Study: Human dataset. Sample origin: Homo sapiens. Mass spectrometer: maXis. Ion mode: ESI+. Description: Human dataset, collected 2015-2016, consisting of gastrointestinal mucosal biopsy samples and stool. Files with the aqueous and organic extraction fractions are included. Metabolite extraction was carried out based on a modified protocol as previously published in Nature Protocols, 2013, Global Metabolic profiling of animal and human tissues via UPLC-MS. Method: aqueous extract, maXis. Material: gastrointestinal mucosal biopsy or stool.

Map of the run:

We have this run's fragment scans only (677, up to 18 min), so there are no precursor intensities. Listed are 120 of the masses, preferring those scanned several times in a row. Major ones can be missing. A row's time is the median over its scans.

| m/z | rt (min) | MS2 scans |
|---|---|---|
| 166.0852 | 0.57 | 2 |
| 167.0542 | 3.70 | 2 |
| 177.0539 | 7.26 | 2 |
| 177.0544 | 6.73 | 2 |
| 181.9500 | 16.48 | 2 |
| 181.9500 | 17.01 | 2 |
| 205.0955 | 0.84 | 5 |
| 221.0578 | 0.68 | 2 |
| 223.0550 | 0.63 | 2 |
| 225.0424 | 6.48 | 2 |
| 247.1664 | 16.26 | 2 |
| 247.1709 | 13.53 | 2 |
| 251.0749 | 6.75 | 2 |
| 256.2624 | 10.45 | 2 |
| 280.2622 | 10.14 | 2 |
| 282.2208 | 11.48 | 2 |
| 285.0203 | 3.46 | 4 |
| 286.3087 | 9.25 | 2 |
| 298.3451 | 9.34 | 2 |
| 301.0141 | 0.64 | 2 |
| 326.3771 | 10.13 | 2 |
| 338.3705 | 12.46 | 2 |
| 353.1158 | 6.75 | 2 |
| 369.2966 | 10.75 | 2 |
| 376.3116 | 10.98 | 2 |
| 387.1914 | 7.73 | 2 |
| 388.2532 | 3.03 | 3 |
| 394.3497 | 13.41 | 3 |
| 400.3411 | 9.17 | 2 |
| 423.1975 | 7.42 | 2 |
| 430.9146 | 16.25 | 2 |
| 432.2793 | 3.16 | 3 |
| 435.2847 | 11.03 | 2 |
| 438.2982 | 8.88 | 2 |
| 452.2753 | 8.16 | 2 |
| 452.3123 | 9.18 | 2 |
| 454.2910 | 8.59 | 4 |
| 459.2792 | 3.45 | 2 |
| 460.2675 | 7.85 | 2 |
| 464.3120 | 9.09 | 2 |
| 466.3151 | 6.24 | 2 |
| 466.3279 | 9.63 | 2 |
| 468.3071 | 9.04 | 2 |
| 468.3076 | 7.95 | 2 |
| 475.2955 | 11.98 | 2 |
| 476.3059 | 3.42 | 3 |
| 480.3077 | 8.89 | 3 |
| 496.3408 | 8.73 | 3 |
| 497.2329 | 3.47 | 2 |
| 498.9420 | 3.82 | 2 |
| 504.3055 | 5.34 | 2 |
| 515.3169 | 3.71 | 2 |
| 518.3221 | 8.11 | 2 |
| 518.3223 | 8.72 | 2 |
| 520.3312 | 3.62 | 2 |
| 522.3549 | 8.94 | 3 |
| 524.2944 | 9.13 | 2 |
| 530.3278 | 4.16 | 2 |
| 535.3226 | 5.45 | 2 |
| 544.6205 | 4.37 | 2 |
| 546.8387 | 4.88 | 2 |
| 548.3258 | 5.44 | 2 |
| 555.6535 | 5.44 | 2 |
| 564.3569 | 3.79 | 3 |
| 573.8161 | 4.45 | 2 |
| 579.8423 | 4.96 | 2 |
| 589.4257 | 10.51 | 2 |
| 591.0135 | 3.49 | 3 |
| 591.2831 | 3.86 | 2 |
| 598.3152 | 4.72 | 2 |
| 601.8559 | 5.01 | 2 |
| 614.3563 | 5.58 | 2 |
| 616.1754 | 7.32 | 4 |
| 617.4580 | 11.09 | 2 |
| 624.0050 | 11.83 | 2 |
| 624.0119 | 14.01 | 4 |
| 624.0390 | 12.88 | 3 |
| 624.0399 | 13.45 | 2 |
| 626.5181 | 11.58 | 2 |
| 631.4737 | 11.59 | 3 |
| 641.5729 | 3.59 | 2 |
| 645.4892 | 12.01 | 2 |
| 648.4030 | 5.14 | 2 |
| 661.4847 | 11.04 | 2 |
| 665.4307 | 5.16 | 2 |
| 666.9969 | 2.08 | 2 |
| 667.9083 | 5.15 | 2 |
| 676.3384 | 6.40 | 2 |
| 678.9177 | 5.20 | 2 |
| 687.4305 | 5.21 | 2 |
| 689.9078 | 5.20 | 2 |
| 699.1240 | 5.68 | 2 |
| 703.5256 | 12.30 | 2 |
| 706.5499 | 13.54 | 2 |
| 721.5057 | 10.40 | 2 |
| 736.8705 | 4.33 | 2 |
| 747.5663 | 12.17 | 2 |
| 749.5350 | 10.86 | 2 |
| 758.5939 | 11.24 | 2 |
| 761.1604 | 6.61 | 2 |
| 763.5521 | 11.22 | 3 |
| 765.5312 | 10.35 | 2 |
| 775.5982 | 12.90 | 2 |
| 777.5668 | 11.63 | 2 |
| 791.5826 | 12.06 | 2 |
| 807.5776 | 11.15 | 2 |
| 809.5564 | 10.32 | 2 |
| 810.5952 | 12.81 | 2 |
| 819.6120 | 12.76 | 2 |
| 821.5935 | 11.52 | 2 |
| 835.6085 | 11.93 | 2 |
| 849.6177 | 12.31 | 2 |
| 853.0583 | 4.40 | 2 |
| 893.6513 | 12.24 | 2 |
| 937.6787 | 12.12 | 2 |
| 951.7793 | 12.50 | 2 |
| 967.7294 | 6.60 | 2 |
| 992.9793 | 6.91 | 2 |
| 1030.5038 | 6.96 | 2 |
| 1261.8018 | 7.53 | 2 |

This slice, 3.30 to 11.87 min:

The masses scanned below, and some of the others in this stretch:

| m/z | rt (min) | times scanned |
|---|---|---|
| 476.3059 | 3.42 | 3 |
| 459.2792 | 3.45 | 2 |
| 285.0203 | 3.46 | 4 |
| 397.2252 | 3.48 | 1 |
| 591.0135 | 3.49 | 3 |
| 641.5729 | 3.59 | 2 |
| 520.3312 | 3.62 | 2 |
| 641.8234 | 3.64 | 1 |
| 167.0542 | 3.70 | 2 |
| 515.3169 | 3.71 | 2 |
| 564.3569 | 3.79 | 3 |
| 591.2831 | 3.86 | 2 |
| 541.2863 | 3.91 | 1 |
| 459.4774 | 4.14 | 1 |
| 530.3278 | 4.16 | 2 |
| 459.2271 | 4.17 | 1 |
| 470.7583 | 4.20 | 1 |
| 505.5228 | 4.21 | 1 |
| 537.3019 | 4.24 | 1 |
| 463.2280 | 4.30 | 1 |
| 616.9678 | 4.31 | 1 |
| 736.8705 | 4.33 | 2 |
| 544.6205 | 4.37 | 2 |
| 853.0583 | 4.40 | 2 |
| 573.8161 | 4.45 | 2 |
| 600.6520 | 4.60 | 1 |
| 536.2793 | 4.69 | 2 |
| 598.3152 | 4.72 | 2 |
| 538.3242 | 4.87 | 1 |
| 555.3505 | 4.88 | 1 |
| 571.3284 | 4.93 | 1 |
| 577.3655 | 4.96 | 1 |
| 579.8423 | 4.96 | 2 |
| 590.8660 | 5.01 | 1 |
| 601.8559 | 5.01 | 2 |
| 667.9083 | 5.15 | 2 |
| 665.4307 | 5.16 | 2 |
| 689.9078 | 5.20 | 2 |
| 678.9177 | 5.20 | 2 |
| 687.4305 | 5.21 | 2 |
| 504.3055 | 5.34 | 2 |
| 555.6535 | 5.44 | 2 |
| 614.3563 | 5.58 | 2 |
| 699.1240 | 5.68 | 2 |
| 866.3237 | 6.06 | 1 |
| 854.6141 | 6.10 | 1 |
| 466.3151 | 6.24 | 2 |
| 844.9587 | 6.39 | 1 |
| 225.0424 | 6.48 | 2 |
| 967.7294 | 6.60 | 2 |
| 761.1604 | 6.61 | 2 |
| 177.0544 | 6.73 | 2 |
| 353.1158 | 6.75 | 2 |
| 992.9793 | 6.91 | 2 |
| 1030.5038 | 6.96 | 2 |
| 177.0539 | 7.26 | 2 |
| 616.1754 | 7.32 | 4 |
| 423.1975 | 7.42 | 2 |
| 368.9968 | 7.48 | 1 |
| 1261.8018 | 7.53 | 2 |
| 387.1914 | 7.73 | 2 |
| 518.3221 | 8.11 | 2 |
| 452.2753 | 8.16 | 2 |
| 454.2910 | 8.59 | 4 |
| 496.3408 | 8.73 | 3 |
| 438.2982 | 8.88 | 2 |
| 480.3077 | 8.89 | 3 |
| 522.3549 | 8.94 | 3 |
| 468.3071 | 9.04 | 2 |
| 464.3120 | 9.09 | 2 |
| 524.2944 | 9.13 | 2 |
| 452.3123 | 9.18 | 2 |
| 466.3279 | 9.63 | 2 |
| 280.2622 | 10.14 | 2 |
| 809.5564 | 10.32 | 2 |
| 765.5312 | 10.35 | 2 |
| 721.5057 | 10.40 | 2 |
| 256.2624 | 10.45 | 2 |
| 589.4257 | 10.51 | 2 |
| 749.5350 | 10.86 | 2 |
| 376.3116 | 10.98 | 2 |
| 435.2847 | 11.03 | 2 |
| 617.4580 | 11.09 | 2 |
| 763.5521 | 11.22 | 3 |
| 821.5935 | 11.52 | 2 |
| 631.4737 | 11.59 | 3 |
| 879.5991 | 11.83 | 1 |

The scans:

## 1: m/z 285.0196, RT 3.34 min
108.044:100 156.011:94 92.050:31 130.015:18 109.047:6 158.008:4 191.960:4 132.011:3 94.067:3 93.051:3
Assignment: [M+H]+ of C10H9ClN4O2S, probably Sulfachloropyridazine, Nc1ccc(S(=O)(=O)Nc2ccc(Cl)nn2)cc1. Class: Benzene and substituted derivatives.
Peak formulas, by exact mass:
92.050 = C6H6N+ from *c1ccc(N)cc1
108.044 = C6H6NO+ (C4H4ClN3OS lost)
130.015 = C4H5ClN3+ from *Nc1ccc(Cl)nn1
156.011 = C6H6NO2S+ from *S(=O)(=O)c1ccc(N)cc1
Chance of each structure for C10H9ClN4O2S [M+H]+:
Sulfachloropyridazine, Nc1ccc(S(=O)(=O)Nc2ccc(Cl)nn2)cc1 75%
Sulfaclozine, Nc1ccc(S(=O)(=O)Nc2cncc(Cl)n2)cc1 4%
not listed 21%

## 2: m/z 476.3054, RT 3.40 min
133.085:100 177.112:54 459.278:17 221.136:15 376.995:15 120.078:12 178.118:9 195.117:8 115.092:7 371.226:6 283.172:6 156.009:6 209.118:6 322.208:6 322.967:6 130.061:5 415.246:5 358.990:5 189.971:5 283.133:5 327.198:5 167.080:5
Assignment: [M+NH4]+ of C20H42O11, probably decaethylene glycol, OCCOCCOCCOCCOCCOCCOCCOCCOCCOCCO.
Peak formulas, by exact mass:
133.085 = C6H13O3+ from *CCOCCOCCO
177.112 = C8H17O4+ from *CCOCCOCCOCCO
195.117 = C15H15+
221.136 = C10H21O5+ from *CCOCCOCCOCCOCCO
283.172 = C12H27O7+ from *OCCOCCOCCOCCOCCOCCO
327.198 = C14H31O8+ from *OCCOCCOCCOCCOCCOCCOCCO
371.226 = C16H35O9+ from *OCCOCCOCCOCCOCCOCCOCCOCCO
459.278 = C20H43O11+ (NH3 lost)
Chance of each structure for C20H42O11 [M+NH4]+:
decaethylene glycol, OCCOCCOCCOCCOCCOCCOCCOCCOCCOCCO 81%
not listed 19%

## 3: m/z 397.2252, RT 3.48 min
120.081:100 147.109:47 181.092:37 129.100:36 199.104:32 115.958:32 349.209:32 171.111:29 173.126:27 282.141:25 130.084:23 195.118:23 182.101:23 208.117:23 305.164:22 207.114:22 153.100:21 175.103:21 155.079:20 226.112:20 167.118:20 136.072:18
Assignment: Fragments with one fitting formula: 167.118 C9H15N2O+, 120.081 C8H10N+.

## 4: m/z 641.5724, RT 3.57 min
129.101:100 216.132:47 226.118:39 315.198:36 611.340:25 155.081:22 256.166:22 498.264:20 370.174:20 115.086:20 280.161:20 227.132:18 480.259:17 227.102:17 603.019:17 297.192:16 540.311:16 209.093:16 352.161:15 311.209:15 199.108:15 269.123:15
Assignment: Fragments with one fitting formula: 115.086 C5H11N2O+.

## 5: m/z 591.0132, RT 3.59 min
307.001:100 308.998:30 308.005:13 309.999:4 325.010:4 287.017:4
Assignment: This mass peaks at the same time as that of scan 1, and the two masses fit one molecule, C10H9ClN4O2S, as [M+H]+ there and [2M+Na]+ here. The ion is then C20H18Cl2N8NaO4S2+.

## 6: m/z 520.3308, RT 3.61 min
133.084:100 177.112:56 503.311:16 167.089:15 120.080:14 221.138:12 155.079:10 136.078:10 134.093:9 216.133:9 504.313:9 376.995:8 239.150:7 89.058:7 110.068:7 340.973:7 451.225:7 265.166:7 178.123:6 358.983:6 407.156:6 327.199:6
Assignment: [M+NH4]+ of C22H46O12, probably undecaethylene glycol, OCCOCCOCCOCCOCCOCCOCCOCCOCCOCCOCCO. Class: Organooxygen compounds.
Peak formulas, by exact mass:
89.058 = C4H9O2+ from *CCOCCO
133.084 = C6H13O3+ from *CCOCCOCCO
177.112 = C8H17O4+ from *CCOCCOCCOCCO
178.123 = C11H16NO+
221.138 = C10H21O5+ from *CCOCCOCCOCCOCCO
327.199 = C14H31O8+ from *OCCOCCOCCOCCOCCOCCOCCO
Chance of each structure for C22H46O12 [M+NH4]+:
undecaethylene glycol, OCCOCCOCCOCCOCCOCCOCCOCCOCCOCCOCCO 85%
not listed 15%

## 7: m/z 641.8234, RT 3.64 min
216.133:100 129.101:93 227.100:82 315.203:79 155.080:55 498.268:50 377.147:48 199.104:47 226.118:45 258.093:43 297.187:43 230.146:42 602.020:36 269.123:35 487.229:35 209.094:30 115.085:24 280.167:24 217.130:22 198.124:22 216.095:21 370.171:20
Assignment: Fragments with one fitting formula: 115.085 C5H11N2O+.

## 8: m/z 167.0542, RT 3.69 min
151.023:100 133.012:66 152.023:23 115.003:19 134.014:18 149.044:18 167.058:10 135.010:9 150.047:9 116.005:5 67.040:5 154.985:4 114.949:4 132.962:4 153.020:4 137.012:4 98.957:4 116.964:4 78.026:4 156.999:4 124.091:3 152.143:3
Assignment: Ion formula probably C5H11O6+. Another ion of the same compound would help confirm this.
Peak formulas, by exact mass:
115.003 = C4H3O4+
133.012 = C4H5O5+
149.044 = C5H9O5+ (H2O lost)
151.023 = C4H7O6+ (CH4 lost)

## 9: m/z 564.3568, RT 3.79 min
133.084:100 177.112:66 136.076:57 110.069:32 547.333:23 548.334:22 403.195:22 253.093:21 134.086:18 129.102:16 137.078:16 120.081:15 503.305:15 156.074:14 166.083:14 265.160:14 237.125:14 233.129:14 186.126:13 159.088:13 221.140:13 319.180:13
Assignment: Ion formula probably C24H54NO13+.
Peak formulas, by exact mass:
133.084 = C6H13O3+
177.112 = C8H17O4+
186.126 = C13H16N+
237.125 = C17H17O+
503.305 = C22H47O12+ (C2H7NO lost)
547.333 = C24H51O13+ (NH3 lost)

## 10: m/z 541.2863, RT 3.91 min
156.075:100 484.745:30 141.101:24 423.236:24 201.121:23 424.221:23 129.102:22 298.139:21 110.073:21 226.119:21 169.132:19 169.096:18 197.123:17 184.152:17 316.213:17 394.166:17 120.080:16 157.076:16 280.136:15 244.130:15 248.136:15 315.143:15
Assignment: Fragments with one fitting formula: 120.080 C8H10N+.

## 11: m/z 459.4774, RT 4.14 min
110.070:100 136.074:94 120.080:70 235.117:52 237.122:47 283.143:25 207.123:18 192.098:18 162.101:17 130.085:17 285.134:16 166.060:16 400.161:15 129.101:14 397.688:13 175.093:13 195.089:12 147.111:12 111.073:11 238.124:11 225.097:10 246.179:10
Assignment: Fragments with one fitting formula: 147.111 C6H15N2O2+.

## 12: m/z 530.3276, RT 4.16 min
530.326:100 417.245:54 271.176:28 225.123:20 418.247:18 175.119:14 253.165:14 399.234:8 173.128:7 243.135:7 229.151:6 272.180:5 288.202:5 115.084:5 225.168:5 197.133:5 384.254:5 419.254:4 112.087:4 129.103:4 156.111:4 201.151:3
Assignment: Likely formula C23H43N7O7 ([M+H]+, ion C23H44N7O7+).
Peak formulas, by exact mass:
112.087 = C5H10N3+
156.111 = C7H14N3O+
173.128 = C8H17N2O2+
225.123 = C11H17N2O3+
288.202 = C12H26N5O3+
384.254 = C13H34N7O6+ (C10H10O lost)
530.326 = C23H44N7O7+ precursor

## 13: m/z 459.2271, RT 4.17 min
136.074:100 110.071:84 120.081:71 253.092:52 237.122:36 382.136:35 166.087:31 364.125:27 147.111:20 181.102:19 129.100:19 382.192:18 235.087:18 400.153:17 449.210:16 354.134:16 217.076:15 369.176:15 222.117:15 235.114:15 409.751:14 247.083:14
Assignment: Precursor loses C3H9N to 400.153. Fragments with one fitting formula: 147.111 C6H15N2O2+, 120.081 C8H10N+.

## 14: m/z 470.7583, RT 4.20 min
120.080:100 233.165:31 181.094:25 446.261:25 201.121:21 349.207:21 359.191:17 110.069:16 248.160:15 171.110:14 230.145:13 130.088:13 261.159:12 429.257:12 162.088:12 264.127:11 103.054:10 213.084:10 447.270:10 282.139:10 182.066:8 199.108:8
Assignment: Fragments with one fitting formula: 120.080 C8H10N+, 103.054 C8H7+.

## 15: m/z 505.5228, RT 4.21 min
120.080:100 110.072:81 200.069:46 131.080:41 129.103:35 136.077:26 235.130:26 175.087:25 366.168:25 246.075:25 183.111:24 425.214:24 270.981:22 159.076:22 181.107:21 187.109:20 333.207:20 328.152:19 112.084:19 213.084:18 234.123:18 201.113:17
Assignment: Fragments with one fitting formula: 131.080 C5H11N2O2+.

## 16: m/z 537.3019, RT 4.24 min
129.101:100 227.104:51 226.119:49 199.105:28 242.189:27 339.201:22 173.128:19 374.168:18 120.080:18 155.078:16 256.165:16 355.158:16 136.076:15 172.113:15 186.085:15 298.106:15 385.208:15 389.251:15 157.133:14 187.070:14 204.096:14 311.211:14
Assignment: Fragments with one fitting formula: 120.080 C8H10N+.

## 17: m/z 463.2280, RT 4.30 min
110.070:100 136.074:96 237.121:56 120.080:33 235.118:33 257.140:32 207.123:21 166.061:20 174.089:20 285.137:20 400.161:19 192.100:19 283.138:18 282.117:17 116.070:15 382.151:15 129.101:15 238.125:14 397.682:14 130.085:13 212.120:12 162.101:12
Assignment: Fragments with one fitting formula: 120.080 C8H10N+, 116.070 C5H10NO2+.

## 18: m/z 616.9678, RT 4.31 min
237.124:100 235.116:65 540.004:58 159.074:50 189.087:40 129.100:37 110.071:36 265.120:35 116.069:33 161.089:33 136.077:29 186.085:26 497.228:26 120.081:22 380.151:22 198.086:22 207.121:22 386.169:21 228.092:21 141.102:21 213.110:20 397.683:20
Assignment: Fragments with one fitting formula: 120.081 C8H10N+, 116.069 C5H10NO2+.

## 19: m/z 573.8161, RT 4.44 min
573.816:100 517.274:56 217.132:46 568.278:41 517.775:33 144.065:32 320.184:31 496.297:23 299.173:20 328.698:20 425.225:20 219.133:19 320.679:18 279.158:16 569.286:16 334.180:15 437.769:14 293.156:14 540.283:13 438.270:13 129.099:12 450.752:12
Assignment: Fragments with one fitting formula: 144.065 C6H10NO3+.

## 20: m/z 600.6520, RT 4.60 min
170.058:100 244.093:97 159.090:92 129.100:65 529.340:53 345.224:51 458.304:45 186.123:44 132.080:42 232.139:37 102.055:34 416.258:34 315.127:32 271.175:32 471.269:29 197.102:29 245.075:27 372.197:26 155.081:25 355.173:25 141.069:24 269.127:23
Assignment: Fragments with one fitting formula: 132.080 C9H10N+, 102.055 C4H8NO2+.

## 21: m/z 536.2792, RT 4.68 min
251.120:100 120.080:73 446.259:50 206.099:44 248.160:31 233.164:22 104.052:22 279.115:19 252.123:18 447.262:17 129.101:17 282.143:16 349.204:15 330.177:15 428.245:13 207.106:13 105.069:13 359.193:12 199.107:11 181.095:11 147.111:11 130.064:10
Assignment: Ion formula probably C28H42NO9+. This spectrum alone may not be enough to confirm it.

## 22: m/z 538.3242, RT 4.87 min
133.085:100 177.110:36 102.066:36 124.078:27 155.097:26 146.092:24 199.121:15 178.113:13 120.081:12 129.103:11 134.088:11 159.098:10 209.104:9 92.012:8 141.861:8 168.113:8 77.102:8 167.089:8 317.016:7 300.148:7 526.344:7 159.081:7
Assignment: Fragments with one fitting formula: 129.103 C6H13N2O+, 120.081 C8H10N+.

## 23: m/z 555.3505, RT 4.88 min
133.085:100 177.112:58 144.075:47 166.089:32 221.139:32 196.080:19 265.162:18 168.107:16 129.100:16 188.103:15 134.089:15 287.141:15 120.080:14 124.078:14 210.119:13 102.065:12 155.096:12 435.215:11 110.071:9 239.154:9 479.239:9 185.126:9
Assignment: Fragments with one fitting formula: 144.075 C5H10N3O2+, 120.080 C8H10N+.

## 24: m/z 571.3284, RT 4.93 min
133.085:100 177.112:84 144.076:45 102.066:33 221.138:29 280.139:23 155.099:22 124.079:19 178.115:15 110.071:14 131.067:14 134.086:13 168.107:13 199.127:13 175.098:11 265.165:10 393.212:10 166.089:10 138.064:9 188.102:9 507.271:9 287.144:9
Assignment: Ion formula probably C26H51O13+. This scan alone may not settle the call.
Peak formulas, by exact mass:
133.085 = C6H13O3+
177.112 = C8H17O4+
221.138 = C10H21O5+
265.165 = C12H25O6+
287.144 = C21H19O+
393.212 = C18H33O9+ (C8H18O4 lost)

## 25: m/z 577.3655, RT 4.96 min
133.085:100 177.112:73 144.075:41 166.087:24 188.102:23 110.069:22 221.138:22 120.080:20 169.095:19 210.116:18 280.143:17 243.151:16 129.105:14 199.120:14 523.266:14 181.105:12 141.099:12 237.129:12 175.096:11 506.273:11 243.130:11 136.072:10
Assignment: Fragments with one fitting formula: 144.075 C5H10N3O2+, 120.080 C8H10N+.

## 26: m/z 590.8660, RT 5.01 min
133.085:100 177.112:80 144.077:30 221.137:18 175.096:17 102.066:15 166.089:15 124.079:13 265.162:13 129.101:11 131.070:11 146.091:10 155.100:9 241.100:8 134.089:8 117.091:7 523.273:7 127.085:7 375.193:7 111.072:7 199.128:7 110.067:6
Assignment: Fragments with one fitting formula: 117.091 C6H13O2+.

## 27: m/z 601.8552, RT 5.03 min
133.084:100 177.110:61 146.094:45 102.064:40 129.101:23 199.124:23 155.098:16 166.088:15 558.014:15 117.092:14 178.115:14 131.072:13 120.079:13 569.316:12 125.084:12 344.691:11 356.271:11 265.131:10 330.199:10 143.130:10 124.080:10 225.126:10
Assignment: Fragments with one fitting formula: 117.092 C6H13O2+, 102.064 C3H8N3O+.

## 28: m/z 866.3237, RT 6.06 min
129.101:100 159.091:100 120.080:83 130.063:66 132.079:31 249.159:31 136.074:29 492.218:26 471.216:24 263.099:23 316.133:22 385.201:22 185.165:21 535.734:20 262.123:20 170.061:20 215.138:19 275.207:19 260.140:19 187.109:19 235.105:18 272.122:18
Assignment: Fragments with one fitting formula: 159.091 C10H11N2+.

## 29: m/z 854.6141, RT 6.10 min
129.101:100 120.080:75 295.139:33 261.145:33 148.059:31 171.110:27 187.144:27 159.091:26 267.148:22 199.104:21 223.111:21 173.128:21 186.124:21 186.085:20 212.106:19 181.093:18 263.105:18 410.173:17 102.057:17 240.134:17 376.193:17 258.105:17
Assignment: Fragments with one fitting formula: 120.080 C8H10N+.

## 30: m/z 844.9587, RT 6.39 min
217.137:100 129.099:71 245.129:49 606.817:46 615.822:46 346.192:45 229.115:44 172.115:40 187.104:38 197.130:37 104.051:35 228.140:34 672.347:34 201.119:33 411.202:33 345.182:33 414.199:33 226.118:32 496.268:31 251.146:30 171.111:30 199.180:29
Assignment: Not annotated.

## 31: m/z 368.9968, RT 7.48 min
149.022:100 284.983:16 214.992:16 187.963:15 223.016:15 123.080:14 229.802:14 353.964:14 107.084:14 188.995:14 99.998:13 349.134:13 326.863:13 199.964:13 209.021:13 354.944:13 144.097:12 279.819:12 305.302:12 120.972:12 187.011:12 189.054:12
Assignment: Ranked ion formulas (unconfirmed): C14H11Cl2N4O2S+ 0.19.

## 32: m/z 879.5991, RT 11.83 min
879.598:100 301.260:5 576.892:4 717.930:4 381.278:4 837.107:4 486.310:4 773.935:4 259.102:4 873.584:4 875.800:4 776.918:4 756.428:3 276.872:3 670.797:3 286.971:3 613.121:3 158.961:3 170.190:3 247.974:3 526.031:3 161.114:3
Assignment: Ion formula probably C48H89NaO10P+. Another ion of the same compound would help confirm this.

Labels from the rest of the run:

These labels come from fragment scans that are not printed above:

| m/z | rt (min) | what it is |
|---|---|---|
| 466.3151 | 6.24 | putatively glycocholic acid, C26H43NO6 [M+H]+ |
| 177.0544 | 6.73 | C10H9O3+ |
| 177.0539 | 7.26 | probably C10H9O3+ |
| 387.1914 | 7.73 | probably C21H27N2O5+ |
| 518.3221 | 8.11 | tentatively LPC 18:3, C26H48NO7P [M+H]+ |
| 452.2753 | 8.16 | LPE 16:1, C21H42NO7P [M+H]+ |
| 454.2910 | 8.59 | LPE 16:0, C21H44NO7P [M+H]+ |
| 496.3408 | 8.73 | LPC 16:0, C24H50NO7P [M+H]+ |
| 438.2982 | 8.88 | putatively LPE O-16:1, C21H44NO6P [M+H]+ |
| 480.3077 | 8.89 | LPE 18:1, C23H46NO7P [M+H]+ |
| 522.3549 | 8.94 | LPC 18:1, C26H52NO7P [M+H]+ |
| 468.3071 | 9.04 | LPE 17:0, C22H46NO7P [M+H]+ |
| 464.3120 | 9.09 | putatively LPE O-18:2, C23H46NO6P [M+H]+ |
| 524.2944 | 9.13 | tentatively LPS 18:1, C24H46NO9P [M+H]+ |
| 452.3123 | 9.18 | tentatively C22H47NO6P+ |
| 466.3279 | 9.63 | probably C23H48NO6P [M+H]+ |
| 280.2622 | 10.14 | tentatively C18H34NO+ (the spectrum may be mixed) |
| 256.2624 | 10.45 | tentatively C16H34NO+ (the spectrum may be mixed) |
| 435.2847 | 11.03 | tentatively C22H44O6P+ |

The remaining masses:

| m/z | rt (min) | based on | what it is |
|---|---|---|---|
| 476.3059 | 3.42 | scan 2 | likely decaethylene glycol, C20H42O11 [M+NH4]+, usually a lab contaminant |
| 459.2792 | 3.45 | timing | probably [M+H]+ of the molecule that gives 476.3059 (likely decaethylene glycol), usually a lab contaminant |
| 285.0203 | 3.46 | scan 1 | likely Sulfachloropyridazine, C10H9ClN4O2S [M+H]+, often an added standard |
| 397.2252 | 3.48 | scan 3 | not assigned |
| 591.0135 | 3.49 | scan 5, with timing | probably [2M+Na]+ of the molecule that gives 285.0203 (likely Sulfachloropyridazine), often an added standard |
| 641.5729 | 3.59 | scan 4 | not assigned |
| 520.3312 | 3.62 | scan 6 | likely undecaethylene glycol, C22H46O12 [M+NH4]+, usually a lab contaminant |
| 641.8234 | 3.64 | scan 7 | not assigned |
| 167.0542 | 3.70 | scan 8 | tentatively C5H11O6+ |
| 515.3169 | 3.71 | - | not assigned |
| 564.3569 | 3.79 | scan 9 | tentatively C24H54NO13+, in a PEG-type series, so probably a contaminant |
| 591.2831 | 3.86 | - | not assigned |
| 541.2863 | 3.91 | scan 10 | not assigned |
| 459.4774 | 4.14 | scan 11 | not assigned |
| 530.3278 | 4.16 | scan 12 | probably C23H43N7O7 [M+H]+ |
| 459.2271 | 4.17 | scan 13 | not assigned |
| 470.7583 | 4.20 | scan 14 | not assigned |
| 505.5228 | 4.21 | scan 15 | not assigned |
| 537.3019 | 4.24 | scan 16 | not assigned |
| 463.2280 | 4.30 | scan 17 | not assigned |
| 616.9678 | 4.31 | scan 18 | not assigned |
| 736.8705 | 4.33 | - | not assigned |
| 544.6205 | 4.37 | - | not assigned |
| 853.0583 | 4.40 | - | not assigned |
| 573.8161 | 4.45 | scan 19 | not assigned |
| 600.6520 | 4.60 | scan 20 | not assigned |
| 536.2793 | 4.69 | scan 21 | tentatively C28H42NO9+ |
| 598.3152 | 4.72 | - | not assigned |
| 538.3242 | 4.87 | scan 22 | not assigned |
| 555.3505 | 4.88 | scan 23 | not assigned |
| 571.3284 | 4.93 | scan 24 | tentatively C26H51O13+ |
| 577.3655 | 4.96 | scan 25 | not assigned |
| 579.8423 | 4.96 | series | probably an ethoxylated polymer, one of a series 44.026 Da apart in neutral mass |
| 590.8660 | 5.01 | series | probably an ethoxylated polymer, one of a series 44.026 Da apart in neutral mass |
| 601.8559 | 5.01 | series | probably an ethoxylated polymer, one of a series 44.026 Da apart in neutral mass |
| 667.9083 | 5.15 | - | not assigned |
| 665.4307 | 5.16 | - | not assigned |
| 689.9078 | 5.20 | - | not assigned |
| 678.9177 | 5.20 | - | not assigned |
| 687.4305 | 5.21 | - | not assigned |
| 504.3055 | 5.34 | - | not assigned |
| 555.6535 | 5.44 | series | probably an ethoxylated polymer, one of a series 44.026 Da apart in neutral mass |
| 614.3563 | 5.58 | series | probably an ethoxylated polymer, one of a series 44.026 Da apart in neutral mass |
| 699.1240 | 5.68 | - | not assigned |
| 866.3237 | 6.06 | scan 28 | not assigned |
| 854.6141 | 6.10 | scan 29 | not assigned |
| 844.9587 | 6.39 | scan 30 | not assigned |
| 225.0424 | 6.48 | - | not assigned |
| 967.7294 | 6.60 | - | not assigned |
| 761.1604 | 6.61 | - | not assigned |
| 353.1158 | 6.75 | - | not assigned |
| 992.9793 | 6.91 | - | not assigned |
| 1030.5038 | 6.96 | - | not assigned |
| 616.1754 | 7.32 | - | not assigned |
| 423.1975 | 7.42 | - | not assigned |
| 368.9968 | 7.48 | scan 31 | not assigned |
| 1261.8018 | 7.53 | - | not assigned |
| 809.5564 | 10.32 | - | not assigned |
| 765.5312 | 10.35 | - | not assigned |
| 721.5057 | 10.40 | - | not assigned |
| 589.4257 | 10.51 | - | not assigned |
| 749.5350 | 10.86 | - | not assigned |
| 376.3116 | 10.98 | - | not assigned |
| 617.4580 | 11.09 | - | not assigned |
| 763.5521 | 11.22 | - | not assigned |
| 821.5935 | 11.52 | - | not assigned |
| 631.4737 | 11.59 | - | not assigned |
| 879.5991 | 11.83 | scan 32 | tentatively C48H89NaO10P+ |

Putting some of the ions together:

- At 3.42 min, 2 masses probably come from one molecule, likely decaethylene glycol (C20H42O11), usually a lab contaminant: 476.3059 [M+NH4]+ and 459.2792 [M+H]+.
- At 3.46 min, 2 masses probably come from one molecule, likely Sulfachloropyridazine (C10H9ClN4O2S), often an added standard: 285.0203 [M+H]+ and 591.0135 [2M+Na]+.